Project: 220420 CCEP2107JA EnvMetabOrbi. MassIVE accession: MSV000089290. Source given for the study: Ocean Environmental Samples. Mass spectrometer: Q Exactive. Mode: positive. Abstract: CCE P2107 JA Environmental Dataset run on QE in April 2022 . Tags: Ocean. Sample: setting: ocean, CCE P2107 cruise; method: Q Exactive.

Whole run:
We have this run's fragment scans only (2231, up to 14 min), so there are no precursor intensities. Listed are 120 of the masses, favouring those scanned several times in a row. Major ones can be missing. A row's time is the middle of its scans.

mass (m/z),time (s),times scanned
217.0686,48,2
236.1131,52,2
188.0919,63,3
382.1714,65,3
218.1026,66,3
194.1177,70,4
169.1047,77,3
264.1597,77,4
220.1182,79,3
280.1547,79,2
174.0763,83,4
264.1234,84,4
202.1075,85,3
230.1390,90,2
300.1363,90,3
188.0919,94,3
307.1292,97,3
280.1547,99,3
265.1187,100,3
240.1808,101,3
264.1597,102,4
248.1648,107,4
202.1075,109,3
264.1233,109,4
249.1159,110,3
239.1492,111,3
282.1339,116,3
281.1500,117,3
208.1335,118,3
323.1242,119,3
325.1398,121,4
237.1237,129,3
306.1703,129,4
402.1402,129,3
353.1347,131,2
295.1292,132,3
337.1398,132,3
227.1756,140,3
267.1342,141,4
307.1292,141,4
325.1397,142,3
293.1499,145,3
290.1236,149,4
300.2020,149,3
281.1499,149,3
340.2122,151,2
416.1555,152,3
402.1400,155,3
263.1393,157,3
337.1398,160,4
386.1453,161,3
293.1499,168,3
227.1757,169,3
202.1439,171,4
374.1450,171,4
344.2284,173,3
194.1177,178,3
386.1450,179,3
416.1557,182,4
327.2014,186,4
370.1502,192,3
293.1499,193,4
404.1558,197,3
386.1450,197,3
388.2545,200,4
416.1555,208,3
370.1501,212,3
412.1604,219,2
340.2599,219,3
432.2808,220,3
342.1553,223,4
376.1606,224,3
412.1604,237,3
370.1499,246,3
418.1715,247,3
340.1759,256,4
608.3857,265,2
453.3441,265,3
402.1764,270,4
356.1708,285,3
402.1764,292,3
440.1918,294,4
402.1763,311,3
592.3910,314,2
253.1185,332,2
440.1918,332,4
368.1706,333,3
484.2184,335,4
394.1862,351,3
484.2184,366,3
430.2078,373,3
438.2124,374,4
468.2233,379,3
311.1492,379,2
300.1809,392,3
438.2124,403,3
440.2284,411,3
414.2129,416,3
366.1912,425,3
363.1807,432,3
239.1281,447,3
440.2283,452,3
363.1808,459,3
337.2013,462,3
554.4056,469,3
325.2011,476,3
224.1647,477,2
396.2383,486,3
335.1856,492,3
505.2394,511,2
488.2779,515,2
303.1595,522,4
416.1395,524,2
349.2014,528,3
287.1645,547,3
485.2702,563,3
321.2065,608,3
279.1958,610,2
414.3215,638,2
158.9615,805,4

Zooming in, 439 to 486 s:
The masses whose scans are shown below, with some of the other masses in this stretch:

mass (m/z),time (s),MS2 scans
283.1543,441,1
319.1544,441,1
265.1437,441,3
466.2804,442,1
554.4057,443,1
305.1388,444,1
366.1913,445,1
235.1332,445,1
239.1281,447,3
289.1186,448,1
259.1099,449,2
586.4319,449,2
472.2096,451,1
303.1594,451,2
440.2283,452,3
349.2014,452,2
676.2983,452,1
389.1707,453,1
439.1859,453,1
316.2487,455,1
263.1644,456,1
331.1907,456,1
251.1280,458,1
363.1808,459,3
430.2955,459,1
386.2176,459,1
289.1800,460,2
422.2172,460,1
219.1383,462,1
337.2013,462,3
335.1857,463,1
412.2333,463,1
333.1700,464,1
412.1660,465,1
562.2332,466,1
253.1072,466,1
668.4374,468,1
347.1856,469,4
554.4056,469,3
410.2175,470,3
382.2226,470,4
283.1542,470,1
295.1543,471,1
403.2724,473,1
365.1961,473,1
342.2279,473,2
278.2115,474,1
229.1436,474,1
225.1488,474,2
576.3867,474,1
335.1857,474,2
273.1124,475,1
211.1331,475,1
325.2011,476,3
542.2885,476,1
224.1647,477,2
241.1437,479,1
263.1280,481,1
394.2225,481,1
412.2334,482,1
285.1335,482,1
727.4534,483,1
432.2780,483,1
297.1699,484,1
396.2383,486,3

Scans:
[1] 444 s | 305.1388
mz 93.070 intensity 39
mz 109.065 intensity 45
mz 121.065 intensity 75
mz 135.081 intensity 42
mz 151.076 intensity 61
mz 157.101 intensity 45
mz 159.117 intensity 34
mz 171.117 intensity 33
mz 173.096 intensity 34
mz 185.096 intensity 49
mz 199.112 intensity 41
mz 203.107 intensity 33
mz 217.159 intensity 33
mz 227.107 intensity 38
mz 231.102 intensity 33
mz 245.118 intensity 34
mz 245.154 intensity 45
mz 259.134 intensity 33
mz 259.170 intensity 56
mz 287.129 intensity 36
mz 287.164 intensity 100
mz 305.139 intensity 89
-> Mass differences fit H2O to 287.129, CH2O2 to 259.134, C2H4O2 to 245.118, C5H8O4 to 173.096. Ion formula C17H21O5+; adduct and structure open. Confidence 1.00.

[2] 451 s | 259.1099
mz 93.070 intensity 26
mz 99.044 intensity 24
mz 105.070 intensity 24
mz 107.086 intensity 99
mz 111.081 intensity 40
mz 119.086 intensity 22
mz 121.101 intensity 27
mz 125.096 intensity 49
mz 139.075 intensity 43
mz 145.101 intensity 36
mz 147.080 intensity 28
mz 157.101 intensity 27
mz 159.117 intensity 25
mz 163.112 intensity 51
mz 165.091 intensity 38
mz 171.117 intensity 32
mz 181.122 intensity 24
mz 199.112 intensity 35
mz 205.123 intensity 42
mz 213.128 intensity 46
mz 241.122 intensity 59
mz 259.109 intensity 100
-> Fragments with one fitting formula: 163.112 C11H15O+, 139.075 C8H11O2+, 125.096 C8H13O+, 111.081 C7H11O+, 107.086 C8H11+. No formula scored well. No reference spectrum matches.

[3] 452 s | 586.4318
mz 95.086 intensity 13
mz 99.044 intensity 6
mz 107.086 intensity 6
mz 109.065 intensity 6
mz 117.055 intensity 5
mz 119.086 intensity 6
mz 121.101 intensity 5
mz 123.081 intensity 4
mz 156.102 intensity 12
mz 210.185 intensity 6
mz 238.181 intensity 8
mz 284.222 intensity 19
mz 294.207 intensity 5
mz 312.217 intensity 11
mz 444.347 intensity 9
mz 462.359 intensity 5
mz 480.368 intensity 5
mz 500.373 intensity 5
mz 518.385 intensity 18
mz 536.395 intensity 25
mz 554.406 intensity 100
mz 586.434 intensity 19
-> Mass differences fit CH4O to 554.406. Ion C32H60NO8+, likely [M+H]+ of C32H59NO8; structure open. Confidence 0.85.

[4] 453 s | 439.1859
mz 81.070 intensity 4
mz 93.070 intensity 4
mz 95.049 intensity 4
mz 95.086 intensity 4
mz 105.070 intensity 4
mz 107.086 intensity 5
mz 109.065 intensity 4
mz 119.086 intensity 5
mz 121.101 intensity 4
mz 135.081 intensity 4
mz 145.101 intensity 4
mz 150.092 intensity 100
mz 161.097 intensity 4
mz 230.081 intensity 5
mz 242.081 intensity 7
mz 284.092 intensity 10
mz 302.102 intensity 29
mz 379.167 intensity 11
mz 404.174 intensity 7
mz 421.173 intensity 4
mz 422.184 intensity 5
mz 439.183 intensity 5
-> Ion formula probably C24H27N2O6+. Confidence 0.75.

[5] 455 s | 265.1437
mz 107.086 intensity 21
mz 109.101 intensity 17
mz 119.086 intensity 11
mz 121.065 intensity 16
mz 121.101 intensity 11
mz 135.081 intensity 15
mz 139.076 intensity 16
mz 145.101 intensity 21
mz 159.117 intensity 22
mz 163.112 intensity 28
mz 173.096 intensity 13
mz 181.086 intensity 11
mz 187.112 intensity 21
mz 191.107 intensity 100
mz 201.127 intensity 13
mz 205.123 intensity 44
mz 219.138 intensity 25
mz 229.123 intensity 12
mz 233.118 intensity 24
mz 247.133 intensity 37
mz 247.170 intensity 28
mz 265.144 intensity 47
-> Ion formula C15H21O4+; adduct and structure open. Confidence 1.00.

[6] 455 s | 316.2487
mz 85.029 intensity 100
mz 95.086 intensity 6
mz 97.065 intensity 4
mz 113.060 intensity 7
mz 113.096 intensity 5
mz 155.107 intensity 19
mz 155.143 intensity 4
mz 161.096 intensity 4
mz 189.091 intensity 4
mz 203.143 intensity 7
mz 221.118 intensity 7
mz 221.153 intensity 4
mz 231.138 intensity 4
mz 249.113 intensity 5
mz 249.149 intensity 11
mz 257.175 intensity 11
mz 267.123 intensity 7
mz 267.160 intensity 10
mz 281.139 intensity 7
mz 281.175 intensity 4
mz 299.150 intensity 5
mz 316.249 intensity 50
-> Lipid: CAR 10:0 (C17H33NO4, [M+H]+). Branching and the place of the chain on the backbone are not determined.

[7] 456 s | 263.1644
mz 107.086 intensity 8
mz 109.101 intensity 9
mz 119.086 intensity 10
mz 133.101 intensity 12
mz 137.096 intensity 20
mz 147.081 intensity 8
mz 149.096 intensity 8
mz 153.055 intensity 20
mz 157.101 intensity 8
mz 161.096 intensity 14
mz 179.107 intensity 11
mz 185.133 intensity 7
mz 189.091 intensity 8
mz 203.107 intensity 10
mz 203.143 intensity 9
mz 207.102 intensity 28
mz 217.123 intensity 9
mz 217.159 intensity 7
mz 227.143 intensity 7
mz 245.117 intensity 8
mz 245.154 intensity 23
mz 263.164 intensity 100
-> Ion formula C16H23O3+; adduct and structure open. Confidence 1.00.

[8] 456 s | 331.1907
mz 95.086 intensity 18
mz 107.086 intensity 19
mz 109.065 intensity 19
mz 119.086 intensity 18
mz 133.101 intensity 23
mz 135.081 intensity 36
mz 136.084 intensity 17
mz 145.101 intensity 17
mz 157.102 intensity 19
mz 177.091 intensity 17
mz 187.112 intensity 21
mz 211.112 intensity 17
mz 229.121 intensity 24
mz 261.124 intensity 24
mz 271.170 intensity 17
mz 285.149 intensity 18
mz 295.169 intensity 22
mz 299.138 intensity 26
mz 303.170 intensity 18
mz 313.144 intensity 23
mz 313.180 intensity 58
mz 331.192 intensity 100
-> Ion formula C20H27O4+; adduct and structure open. Confidence 1.00.

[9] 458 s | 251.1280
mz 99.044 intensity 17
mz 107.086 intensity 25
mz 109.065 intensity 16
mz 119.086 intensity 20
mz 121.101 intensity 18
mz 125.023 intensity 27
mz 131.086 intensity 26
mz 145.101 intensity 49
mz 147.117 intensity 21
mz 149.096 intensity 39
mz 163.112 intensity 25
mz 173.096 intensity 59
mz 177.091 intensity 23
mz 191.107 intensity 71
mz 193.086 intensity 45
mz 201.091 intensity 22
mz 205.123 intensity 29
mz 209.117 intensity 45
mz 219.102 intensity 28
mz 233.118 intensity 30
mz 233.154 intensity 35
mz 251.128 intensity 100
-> Ion formula C14H19O4+; adduct and structure open. Confidence 1.00.

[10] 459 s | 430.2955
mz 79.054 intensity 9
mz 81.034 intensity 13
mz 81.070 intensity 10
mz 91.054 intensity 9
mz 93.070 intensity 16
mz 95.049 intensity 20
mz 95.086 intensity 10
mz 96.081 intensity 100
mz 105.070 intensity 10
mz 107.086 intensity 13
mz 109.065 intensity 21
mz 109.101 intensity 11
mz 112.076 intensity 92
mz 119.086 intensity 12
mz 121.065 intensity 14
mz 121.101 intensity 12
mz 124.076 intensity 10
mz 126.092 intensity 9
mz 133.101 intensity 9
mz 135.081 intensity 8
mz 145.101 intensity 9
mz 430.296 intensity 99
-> Ion formula C26H40NO4+; adduct and structure open. Confidence 1.00.

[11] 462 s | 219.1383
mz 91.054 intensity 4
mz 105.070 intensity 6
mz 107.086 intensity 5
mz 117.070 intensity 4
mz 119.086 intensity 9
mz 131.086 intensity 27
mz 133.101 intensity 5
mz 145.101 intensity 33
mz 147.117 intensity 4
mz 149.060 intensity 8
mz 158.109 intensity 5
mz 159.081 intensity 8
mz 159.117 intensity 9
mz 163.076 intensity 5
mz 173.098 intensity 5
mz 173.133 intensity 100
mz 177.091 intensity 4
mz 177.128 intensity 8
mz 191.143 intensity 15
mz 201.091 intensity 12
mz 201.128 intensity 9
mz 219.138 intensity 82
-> Ion formula C14H19O2+; adduct and structure open. Confidence 1.00.

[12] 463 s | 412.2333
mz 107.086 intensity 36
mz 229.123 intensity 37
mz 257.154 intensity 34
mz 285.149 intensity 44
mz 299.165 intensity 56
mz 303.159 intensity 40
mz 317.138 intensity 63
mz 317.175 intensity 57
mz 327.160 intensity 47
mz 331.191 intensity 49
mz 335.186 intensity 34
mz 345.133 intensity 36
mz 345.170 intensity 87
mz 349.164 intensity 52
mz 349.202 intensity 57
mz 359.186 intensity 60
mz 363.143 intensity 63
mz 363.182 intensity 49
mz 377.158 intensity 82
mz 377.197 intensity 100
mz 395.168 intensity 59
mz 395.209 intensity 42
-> Ion C21H34NO7+, likely [M+NH4]+ of C21H30O7; structure open. Confidence 0.98.

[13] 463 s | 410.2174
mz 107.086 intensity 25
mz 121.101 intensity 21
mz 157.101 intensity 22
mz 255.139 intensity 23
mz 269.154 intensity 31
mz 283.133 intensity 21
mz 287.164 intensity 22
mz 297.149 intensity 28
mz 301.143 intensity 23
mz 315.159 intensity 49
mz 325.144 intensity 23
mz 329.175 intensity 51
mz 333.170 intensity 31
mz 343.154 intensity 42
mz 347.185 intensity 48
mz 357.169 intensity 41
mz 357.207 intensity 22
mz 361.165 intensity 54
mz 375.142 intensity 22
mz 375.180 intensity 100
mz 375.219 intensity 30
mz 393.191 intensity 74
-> Ion C21H32NO7+, likely [M+NH4]+ of C21H28O7; structure open. Confidence 0.94.

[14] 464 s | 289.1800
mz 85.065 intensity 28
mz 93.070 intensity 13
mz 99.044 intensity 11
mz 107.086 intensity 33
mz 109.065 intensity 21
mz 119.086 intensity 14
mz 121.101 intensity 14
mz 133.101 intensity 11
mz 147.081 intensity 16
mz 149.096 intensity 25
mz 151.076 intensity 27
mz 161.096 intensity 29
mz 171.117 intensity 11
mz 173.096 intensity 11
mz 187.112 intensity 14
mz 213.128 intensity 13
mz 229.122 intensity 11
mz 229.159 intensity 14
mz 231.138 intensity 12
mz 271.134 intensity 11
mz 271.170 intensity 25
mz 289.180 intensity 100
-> Ion formula C18H25O3+; adduct and structure open. Confidence 1.00.

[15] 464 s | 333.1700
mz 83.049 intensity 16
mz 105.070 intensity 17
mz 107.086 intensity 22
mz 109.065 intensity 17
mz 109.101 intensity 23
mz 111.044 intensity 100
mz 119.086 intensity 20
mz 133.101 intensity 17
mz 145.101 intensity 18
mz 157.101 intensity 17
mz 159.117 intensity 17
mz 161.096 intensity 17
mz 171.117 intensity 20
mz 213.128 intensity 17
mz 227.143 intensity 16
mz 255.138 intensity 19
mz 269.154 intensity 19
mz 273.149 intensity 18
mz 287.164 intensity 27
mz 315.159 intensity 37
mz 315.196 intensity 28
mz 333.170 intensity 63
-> Ion formula C19H25O5+; adduct and structure open. Confidence 0.99.

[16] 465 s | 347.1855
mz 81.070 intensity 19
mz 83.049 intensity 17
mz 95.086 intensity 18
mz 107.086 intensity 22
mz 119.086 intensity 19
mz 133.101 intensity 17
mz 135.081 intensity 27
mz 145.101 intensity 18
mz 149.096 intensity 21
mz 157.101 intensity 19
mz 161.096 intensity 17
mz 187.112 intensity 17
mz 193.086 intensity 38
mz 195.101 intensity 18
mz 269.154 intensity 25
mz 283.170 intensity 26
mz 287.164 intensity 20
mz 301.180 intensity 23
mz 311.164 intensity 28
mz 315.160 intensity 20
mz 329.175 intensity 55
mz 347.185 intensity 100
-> Ion formula C20H27O5+; adduct and structure open. Confidence 1.00.

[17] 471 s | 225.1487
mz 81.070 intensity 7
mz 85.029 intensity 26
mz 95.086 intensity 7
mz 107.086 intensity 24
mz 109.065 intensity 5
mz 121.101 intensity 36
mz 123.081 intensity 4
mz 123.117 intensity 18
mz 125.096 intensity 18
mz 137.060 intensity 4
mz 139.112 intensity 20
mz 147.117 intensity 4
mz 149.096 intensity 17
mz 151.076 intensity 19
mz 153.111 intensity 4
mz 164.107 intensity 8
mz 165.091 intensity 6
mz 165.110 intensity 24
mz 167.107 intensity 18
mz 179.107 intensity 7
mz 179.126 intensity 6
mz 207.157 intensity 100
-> Ion C13H21O3+, likely [M+H]+ of C13H20O3; structure open. Confidence 0.93.

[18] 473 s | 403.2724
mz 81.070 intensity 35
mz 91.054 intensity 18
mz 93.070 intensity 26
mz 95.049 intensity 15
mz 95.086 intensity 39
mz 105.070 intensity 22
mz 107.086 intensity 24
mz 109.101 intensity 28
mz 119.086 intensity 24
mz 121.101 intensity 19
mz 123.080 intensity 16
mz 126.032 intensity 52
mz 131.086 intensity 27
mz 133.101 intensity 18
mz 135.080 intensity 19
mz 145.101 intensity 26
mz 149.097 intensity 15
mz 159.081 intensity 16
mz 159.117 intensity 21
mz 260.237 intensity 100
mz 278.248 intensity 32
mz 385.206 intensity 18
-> Fragments with one fitting formula: 131.086 C10H11+, 109.101 C8H13+, 95.086 C7H11+, 93.070 C7H9+, 81.070 C6H9+. No formula scored well. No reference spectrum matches.

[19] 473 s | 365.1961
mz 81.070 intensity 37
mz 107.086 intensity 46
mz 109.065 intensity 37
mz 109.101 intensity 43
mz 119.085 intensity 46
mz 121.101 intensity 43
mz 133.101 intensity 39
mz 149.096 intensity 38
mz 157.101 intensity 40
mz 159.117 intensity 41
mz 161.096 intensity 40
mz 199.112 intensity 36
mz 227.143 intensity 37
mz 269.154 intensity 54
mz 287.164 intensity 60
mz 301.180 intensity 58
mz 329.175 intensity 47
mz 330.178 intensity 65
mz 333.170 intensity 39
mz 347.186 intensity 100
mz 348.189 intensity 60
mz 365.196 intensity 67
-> Ion formula C20H29O6+; adduct and structure open. Confidence 1.00.

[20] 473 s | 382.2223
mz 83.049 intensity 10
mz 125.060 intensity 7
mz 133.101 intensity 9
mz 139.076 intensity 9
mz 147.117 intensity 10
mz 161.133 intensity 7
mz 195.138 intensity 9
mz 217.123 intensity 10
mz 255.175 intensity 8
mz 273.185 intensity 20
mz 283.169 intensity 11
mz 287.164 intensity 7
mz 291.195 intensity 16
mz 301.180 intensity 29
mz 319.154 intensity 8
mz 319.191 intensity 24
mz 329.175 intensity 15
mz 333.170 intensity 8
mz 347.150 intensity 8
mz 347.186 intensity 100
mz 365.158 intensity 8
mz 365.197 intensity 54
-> Ion C20H32NO6+, likely [M+NH4]+ of C20H28O6; structure open. Confidence 0.99.

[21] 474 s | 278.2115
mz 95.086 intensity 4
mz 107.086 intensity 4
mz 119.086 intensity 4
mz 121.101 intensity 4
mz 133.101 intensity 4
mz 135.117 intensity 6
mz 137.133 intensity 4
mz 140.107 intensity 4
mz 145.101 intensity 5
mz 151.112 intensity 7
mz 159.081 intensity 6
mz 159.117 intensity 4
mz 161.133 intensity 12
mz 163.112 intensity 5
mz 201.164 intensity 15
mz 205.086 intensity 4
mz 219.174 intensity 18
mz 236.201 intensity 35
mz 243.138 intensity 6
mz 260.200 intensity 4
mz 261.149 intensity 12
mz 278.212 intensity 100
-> Ion C17H28NO2+, likely [M+H]+ of C17H27NO2; structure open. Confidence 0.90.

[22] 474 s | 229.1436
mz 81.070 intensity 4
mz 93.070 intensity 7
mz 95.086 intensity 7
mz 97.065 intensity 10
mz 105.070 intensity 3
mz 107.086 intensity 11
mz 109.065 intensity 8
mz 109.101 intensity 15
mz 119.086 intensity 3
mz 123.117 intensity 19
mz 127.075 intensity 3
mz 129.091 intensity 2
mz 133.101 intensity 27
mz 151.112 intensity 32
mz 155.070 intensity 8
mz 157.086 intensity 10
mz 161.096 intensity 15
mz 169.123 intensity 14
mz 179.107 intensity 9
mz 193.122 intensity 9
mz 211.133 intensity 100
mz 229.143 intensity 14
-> Ion C12H21O4+, likely [M+H]+ of C12H20O4; structure open. Confidence 0.99.

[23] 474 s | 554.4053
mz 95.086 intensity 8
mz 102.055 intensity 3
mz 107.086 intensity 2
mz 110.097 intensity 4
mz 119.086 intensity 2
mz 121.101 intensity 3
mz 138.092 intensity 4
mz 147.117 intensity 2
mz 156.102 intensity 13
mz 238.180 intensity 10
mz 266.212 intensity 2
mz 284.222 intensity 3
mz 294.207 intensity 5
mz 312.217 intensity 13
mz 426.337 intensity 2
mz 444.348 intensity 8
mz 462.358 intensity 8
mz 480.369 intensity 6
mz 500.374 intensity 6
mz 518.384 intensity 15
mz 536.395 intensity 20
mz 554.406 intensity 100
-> Ion formula C31H56NO7+; adduct and structure open. Confidence 0.91.

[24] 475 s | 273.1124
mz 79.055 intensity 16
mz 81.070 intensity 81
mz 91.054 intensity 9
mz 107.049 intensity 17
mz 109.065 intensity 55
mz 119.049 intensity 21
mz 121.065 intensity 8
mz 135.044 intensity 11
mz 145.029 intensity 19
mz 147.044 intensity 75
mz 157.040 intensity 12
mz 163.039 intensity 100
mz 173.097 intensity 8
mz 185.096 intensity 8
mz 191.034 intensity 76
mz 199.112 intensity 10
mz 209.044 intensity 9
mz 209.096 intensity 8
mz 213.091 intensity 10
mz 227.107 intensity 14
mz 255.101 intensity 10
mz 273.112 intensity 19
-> Ion formula C16H17O4+; adduct and structure open. Confidence 1.00.

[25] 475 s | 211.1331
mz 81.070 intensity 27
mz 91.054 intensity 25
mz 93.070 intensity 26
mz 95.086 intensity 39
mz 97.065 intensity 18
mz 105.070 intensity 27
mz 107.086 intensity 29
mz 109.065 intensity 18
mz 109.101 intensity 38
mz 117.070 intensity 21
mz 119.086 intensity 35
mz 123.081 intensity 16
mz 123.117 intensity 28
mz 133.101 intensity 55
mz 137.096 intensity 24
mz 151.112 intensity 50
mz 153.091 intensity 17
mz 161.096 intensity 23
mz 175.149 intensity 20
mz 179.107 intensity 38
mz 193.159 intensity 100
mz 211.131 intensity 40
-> Appears at about the same time as scan 22, and the two masses fit one molecule, C12H20O4, as [M+H]+ there and [M+H-H2O]+ here. So this ion is probably C12H19O3+.

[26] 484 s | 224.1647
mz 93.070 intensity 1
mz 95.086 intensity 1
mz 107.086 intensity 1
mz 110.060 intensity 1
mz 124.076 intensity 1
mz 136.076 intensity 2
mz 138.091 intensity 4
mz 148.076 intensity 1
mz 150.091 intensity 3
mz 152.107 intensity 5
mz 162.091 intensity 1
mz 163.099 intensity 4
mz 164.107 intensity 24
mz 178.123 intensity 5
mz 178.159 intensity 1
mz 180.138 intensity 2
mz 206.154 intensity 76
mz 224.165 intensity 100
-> Ion C13H22NO2+, likely [M+H]+ of C13H21NO2; structure open. Confidence 0.85.

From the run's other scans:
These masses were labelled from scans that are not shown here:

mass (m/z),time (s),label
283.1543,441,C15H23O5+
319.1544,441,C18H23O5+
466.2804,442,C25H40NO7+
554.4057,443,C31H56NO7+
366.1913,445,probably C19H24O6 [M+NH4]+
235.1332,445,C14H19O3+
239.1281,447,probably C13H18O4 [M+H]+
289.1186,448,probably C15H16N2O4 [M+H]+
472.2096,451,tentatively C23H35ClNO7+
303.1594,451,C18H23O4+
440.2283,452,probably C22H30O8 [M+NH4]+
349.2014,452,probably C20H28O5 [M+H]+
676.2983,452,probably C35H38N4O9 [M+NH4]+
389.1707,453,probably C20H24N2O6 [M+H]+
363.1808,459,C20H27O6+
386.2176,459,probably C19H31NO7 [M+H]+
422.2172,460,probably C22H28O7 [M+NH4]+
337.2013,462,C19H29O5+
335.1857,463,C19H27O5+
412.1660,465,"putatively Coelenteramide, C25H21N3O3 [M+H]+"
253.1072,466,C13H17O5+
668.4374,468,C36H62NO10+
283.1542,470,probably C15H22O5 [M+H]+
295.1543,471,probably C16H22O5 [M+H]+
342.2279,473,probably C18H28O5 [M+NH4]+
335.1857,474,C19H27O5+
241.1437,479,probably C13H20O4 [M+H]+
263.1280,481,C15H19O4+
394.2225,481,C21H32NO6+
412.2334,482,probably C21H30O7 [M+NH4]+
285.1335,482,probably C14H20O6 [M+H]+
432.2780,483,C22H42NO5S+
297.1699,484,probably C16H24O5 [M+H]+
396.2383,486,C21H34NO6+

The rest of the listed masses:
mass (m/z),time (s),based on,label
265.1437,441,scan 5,C15H21O4+
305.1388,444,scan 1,C17H21O5+
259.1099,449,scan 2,no label
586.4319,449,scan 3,probably C32H59NO8 [M+H]+
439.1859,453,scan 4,tentatively C24H27N2O6+
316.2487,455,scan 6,"CAR 10:0, C17H33NO4 [M+H]+"
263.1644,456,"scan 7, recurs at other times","C16H23O3+ (perhaps background, or a peak's tail)"
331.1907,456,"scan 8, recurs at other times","C20H27O4+ (perhaps background, or a peak's tail)"
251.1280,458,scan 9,C14H19O4+
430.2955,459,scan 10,C26H40NO4+
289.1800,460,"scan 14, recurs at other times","C18H25O3+ (perhaps background, or a peak's tail)"
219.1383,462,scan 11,C14H19O2+
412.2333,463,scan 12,probably C21H30O7 [M+NH4]+
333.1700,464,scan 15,C19H25O5+
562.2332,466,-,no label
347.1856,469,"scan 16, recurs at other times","C20H27O5+ (perhaps background, or a peak's tail)"
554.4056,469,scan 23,C31H56NO7+
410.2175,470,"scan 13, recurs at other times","probably C21H28O7 [M+NH4]+ (perhaps background, or a peak's tail)"
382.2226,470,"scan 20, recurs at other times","probably C20H28O6 [M+NH4]+ (perhaps background, or a peak's tail)"
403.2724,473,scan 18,no label
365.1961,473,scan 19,C20H29O6+
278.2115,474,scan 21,probably C17H27NO2 [M+H]+
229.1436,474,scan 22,probably C12H20O4 [M+H]+
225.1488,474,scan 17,probably C13H20O3 [M+H]+
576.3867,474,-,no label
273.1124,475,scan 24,C16H17O4+
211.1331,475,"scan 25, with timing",probably [M+H-H2O]+ of the molecule that gives 229.1436 (C12H20O4)
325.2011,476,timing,probably [M+H]+ of the molecule that gives 342.2279 (C18H28O5)
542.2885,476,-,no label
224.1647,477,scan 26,probably C13H21NO2 [M+H]+
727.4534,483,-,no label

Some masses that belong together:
- At 473 s, 2 masses probably come from one molecule, C18H28O5: 342.2279 [M+NH4]+ and 325.2011 [M+H]+.
- At 474 s, 2 masses probably come from one molecule, C12H20O4: 229.1436 [M+H]+ and 211.1331 [M+H-H2O]+.